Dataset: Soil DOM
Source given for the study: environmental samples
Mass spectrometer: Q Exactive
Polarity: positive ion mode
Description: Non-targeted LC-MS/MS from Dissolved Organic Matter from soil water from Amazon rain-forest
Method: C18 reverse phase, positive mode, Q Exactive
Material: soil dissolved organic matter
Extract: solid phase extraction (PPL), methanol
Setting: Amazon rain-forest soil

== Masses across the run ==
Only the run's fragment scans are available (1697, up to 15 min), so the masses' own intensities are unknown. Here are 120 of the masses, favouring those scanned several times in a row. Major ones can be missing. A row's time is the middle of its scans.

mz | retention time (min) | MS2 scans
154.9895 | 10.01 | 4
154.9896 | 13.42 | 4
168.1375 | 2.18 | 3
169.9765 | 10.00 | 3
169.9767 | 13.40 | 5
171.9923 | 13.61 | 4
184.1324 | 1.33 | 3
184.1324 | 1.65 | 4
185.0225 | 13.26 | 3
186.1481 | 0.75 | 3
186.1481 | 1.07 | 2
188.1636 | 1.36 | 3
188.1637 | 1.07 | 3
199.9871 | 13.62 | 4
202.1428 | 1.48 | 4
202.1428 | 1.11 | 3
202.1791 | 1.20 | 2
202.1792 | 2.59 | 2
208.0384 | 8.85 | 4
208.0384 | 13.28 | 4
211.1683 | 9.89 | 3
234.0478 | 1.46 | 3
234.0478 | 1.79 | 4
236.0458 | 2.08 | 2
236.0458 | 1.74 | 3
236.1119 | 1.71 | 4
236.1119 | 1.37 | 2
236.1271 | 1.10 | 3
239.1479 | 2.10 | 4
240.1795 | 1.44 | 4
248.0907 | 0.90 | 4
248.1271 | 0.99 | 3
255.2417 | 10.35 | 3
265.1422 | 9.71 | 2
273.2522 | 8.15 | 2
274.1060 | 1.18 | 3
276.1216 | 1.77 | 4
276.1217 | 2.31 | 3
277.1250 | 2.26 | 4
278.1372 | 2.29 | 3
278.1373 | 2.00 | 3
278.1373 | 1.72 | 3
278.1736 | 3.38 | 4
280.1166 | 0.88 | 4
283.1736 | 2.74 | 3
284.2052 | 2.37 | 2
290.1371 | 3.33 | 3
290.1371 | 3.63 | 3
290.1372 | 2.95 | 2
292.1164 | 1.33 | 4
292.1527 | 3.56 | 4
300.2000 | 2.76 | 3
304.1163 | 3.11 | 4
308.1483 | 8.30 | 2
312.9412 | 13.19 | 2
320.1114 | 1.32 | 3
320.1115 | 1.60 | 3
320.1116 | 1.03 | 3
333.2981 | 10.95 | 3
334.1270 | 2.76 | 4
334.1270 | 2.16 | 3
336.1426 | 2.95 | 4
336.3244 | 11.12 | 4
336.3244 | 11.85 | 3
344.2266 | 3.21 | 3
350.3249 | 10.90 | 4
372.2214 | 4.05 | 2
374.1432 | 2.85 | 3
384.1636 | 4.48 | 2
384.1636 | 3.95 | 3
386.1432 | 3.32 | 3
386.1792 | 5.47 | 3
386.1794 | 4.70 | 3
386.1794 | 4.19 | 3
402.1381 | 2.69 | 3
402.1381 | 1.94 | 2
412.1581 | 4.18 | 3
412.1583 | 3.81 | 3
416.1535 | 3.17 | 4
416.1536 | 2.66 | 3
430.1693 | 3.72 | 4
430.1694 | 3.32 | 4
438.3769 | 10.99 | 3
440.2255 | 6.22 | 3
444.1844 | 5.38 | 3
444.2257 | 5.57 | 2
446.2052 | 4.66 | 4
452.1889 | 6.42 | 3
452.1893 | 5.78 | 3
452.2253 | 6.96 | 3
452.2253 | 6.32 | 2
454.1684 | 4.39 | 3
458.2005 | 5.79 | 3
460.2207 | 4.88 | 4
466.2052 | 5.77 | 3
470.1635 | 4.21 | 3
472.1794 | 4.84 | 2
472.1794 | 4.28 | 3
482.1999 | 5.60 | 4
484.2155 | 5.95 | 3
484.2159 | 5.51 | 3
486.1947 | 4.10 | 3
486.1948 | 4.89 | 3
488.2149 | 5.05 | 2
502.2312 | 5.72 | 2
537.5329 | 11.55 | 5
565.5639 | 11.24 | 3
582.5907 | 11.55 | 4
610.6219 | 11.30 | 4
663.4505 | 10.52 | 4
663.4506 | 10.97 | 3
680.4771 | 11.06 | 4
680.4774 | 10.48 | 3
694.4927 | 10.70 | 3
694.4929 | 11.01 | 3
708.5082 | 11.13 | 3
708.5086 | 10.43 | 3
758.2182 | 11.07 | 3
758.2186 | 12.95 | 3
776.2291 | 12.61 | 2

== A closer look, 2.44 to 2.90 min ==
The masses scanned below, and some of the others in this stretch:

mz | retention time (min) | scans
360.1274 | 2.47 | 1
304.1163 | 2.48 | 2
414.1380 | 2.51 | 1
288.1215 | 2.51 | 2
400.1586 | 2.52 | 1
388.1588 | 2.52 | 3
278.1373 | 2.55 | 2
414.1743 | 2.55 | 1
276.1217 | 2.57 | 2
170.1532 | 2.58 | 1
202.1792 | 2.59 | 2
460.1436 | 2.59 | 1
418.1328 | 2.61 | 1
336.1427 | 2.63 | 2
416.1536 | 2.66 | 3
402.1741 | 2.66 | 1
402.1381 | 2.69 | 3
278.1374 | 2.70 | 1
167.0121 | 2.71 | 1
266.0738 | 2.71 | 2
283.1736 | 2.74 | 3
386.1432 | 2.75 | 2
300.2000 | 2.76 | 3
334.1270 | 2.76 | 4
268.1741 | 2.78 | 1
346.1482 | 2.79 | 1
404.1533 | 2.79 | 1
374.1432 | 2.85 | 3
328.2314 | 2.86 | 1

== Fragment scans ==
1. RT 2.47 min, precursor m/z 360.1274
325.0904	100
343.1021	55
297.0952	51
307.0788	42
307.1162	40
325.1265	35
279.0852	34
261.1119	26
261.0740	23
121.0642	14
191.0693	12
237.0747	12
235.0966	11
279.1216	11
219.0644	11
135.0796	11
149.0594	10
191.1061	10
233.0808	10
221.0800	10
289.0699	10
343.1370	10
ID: C15H22NO9+; most likely C15H18O9 as [M+NH4]+. No structure assigned.
Annotated peaks: 121.0642: C8H9O+; 135.0796: C9H11O+; 149.0594: C9H9O2+; 191.0693: C11H11O3+; 191.1061: C12H15O2+; 219.0644: C12H11O4+; 221.0800: C12H13O4+; 233.0808: C13H13O4+; 237.0747: C12H13O5+; 261.0740: C14H13O5+; 279.0852: C14H15O6+; 289.0699: C15H13O6+; 297.0952: C14H17O7+; 325.0904: C15H17O8+

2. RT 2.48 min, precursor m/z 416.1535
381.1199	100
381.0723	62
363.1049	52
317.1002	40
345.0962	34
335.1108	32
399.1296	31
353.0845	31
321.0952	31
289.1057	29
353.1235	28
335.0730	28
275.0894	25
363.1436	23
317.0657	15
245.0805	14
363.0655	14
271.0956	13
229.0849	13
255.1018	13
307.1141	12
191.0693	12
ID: C18H26NO10+; most likely C18H22O10 as [M+NH4]+. No structure assigned.

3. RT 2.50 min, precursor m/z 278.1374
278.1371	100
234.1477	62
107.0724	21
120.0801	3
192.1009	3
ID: Ion formula C15H20NO4+; adduct and structure open.
Annotated peaks: 107.0724: C7H9N+•; 120.0801: C8H10N+; 192.1009: C11H14NO2+; 234.1477: C14H20NO2+; 278.1371: C15H20NO4+ precursor

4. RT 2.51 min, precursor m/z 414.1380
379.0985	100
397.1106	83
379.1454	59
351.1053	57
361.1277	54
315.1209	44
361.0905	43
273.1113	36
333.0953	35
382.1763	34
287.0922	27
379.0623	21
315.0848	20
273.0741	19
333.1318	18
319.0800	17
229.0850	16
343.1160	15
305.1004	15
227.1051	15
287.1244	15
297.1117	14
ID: Likely metal adduct ion.

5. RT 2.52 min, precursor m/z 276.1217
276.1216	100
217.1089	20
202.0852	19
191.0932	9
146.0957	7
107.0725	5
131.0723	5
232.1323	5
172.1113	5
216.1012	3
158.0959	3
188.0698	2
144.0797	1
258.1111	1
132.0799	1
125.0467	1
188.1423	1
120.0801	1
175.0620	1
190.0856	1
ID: Ion formula C15H18NO4+; adduct and structure open.
Annotated peaks: 107.0725: C7H9N+•; 131.0723: C9H9N+•; 144.0797: C10H10N+; 146.0957: C10H12N+; 158.0959: C11H12N+; 172.1113: C12H14N+; 188.0698: C11H10NO2+; 191.0932: C11H13NO2+•; 202.0852: C12H12NO2+; 216.1012: C13H14NO2+; 217.1089: C13H15NO2+•; 232.1323: C14H18NO2+; 258.1111: C15H16NO3+; 276.1216: C15H18NO4+ precursor

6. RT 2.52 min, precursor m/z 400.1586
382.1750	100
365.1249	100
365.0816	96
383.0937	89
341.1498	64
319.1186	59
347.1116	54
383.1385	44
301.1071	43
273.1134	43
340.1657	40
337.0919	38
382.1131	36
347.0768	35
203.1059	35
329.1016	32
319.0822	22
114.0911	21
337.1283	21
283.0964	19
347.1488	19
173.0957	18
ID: Best ion formula, uncertain: C18H26NO9+.

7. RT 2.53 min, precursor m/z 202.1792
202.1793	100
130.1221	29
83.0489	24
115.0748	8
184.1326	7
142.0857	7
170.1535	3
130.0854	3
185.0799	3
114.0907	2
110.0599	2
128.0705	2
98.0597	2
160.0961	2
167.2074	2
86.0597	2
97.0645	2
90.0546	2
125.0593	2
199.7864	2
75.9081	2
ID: Ion formula C11H24NO2+; adduct and structure open.
Annotated peaks: 83.0489: C5H7O+; 86.0597: C4H8NO+; 90.0546: C3H8NO2+; 97.0645: C6H9O+; 98.0597: C5H8NO+; 114.0907: C6H12NO+; 115.0748: C6H11O2+; 130.0854: C6H12NO2+; 130.1221: C7H16NO+; 170.1535: C10H20NO+; 202.1793: C11H24NO2+ precursor

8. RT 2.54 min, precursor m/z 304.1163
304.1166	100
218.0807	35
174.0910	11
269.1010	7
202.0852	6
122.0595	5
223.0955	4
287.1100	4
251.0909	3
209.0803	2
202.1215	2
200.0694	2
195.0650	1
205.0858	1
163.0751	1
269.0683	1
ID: Best ion formula, uncertain: C16H18NO5+.
Annotated peaks: 122.0595: C7H8NO+; 174.0910: C11H12NO+; 200.0694: C12H10NO2+; 202.0852: C12H12NO2+; 202.1215: C13H16NO+; 209.0803: C11H13O4+; 218.0807: C12H12NO3+; 223.0955: C12H15O4+; 251.0909: C13H15O5+; 304.1166: C16H18NO5+ precursor

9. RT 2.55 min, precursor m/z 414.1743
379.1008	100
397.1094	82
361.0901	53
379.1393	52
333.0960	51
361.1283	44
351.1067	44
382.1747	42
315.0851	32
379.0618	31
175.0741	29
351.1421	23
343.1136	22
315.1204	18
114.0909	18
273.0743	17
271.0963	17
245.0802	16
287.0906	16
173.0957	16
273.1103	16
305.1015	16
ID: C19H28NO9+; most likely C19H24O9 as [M+NH4]+. No structure assigned.

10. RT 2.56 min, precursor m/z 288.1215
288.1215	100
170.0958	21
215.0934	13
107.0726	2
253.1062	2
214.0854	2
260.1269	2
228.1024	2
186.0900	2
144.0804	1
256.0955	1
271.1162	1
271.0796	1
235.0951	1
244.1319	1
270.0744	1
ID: Best ion formula, uncertain: C16H18NO4+.
Annotated peaks: 107.0726: C7H9N+•; 144.0804: C10H10N+; 170.0958: C12H12N+; 186.0900: C12H12NO+; 214.0854: C13H12NO2+; 215.0934: C13H13NO2+•; 235.0951: C13H15O4+; 244.1319: C15H18NO2+; 256.0955: C15H14NO3+; 260.1269: C15H18NO3+; 288.1215: C16H18NO4+ precursor

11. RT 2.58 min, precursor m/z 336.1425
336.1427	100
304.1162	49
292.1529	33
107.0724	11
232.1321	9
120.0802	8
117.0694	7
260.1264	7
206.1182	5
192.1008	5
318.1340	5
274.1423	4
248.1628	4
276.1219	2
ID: Ion formula C17H22NO6+; adduct and structure open.
Annotated peaks: 107.0724: C7H9N+•; 117.0694: C9H9+; 120.0802: C8H10N+; 192.1008: C11H14NO2+; 232.1321: C14H18NO2+; 248.1628: C15H22NO2+; 260.1264: C15H18NO3+; 274.1423: C16H20NO3+; 276.1219: C15H18NO4+; 292.1529: C16H22NO4+; 304.1162: C16H18NO5+; 336.1427: C17H22NO6+ precursor

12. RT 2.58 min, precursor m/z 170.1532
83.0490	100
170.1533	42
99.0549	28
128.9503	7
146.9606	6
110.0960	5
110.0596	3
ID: Ion formula C10H20NO+; adduct and structure open.
Annotated peaks: 83.0490: C5H7O+; 110.0960: C7H12N+; 170.1533: C10H20NO+ precursor

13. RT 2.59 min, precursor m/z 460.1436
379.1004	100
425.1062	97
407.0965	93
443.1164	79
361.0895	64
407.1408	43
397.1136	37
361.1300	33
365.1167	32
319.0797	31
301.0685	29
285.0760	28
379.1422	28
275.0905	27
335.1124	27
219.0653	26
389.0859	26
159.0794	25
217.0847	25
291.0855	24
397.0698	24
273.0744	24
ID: Losses from the precursor: NH3 to 443.1164, H2O + NH3 to 425.1062. Fragments with one fitting formula: 159.0794 C11H11O+.

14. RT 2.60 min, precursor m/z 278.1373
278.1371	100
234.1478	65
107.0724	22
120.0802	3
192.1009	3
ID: Ion formula C15H20NO4+; adduct and structure open.
Annotated peaks: 107.0724: C7H9N+•; 120.0802: C8H10N+; 192.1009: C11H14NO2+; 234.1478: C14H20NO2+; 278.1371: C15H20NO4+ precursor

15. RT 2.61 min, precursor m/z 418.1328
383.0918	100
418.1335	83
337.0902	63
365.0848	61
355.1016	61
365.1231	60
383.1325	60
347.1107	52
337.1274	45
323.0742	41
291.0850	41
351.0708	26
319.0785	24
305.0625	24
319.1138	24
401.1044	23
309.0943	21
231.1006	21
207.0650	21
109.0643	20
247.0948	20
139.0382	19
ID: Best ion formula, uncertain: C17H24NO11+.
Annotated peaks: 109.0643: C7H9O+; 139.0382: C7H7O3+; 207.0650: C11H11O4+; 231.1006: C14H15O3+; 247.0948: C14H15O4+; 291.0850: C15H15O6+; 323.0742: C15H15O8+; 337.0902: C16H17O8+; 355.1016: C16H19O9+; 365.0848: C17H17O9+; 418.1335: C17H24NO11+ precursor

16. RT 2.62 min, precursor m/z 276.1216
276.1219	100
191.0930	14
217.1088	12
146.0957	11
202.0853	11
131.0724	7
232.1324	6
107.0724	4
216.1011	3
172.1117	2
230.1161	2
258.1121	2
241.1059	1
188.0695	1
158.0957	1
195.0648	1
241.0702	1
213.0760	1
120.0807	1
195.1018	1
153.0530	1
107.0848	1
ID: Ion formula C15H18NO4+; adduct and structure open.
Annotated peaks: 107.0724: C7H9N+•; 107.0848: C8H11+; 120.0807: C8H10N+; 131.0724: C9H9N+•; 146.0957: C10H12N+; 158.0957: C11H12N+; 172.1117: C12H14N+; 188.0695: C11H10NO2+; 191.0930: C11H13NO2+•; 195.0648: C10H11O4+; 202.0853: C12H12NO2+; 216.1011: C13H14NO2+; 217.1088: C13H15NO2+•; 230.1161: C14H16NO2+; 232.1324: C14H18NO2+; 258.1121: C15H16NO3+; 276.1219: C15H18NO4+ precursor

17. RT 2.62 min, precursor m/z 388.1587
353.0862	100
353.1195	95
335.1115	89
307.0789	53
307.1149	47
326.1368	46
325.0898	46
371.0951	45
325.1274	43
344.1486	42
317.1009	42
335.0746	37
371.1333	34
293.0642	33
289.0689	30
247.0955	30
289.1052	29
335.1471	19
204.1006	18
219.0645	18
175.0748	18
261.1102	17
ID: Best ion formula, uncertain: C17H26NO9+.

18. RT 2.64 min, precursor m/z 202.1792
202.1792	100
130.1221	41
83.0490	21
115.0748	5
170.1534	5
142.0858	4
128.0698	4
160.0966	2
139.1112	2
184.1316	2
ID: Ion formula C11H24NO2+; adduct and structure open.
Annotated peaks: 83.0490: C5H7O+; 115.0748: C6H11O2+; 130.1221: C7H16NO+; 139.1112: C9H15O+; 170.1534: C10H20NO+; 202.1792: C11H24NO2+ precursor

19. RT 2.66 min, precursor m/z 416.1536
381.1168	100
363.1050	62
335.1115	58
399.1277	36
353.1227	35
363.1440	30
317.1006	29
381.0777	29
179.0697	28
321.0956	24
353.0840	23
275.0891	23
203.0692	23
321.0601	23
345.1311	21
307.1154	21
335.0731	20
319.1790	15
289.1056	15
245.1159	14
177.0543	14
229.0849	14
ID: C18H26NO10+; most likely C18H22O10 as [M+NH4]+. No structure assigned.
Annotated peaks: 177.0543: C10H9O3+; 179.0697: C10H11O3+; 203.0692: C12H11O3+; 245.1159: C15H17O3+; 289.1056: C16H17O5+; 307.1154: C16H19O6+; 317.1006: C17H17O6+; 321.0601: C15H13O8+; 321.0956: C16H17O7+; 335.1115: C17H19O7+; 353.1227: C17H21O8+; 363.1050: C18H19O8+; 381.1168: C18H21O9+; 399.1277: C18H23O10+

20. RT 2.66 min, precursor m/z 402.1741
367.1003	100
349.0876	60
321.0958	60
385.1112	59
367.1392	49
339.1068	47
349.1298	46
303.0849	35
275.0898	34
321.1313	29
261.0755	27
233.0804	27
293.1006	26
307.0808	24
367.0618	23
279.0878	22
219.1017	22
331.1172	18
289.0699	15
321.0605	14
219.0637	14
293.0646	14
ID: C18H28NO9+; most likely C18H24O9 as [M+NH4]+. No structure assigned.

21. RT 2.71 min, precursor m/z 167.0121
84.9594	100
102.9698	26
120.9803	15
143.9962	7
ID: Likely inorganic or metal-containing ion.

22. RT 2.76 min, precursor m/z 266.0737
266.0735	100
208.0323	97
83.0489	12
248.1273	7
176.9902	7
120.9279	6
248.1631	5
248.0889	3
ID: Fragments with one fitting formula: 83.0489 C5H7O+. Candidate ion formulas, none certain: C10H21BrNO2+ 0.10.

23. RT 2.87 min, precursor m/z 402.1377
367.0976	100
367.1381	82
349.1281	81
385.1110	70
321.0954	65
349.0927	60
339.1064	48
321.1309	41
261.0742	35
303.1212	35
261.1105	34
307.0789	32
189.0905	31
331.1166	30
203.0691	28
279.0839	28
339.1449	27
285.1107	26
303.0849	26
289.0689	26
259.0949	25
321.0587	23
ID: C17H24NO10+; most likely C17H20O10 as [M+NH4]+. No structure assigned.

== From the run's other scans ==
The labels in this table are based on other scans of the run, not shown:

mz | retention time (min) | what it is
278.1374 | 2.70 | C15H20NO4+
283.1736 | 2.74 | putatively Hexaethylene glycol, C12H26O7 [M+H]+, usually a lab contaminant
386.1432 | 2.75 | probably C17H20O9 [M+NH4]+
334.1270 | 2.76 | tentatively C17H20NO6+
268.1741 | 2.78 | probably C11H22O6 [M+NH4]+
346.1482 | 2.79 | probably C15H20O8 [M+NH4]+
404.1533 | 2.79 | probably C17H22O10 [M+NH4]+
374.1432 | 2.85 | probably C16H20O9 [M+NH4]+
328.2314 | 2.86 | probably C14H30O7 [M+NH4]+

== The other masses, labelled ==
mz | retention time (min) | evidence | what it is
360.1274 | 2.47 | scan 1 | probably C15H18O9 [M+NH4]+
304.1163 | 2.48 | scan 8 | tentatively C16H18NO5+
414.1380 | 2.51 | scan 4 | probably a metal adduct ion
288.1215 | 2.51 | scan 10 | tentatively C16H18NO4+
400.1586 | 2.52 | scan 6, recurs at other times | tentatively C18H26NO9+ (perhaps background, or a peak's tail)
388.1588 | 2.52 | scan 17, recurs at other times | tentatively C17H26NO9+ (perhaps background, or a peak's tail)
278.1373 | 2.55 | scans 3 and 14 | C15H20NO4+
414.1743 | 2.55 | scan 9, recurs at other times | probably C19H24O9 [M+NH4]+ (perhaps background, or a peak's tail)
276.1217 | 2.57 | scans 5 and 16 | C15H18NO4+
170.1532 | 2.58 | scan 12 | C10H20NO+
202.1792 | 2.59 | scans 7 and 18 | C11H24NO2+
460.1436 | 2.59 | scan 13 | no label
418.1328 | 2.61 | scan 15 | tentatively C17H24NO11+
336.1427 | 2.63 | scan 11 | C17H22NO6+
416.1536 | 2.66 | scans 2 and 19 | probably C18H22O10 [M+NH4]+
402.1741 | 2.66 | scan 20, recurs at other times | probably C18H24O9 [M+NH4]+ (perhaps background, or a peak's tail)
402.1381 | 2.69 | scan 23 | probably C17H20O10 [M+NH4]+
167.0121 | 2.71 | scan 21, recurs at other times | probably an inorganic or metal-containing ion (perhaps background, or a peak's tail)
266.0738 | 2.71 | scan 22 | no label
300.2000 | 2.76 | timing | probably [M+NH4]+ of the molecule that gives 283.1736 (putatively Hexaethylene glycol), usually a lab contaminant

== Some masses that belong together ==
- At 2.74 min, 2 masses probably come from one molecule, putatively Hexaethylene glycol (C12H26O7), usually a lab contaminant: 283.1736 [M+H]+ and 300.2000 [M+NH4]+.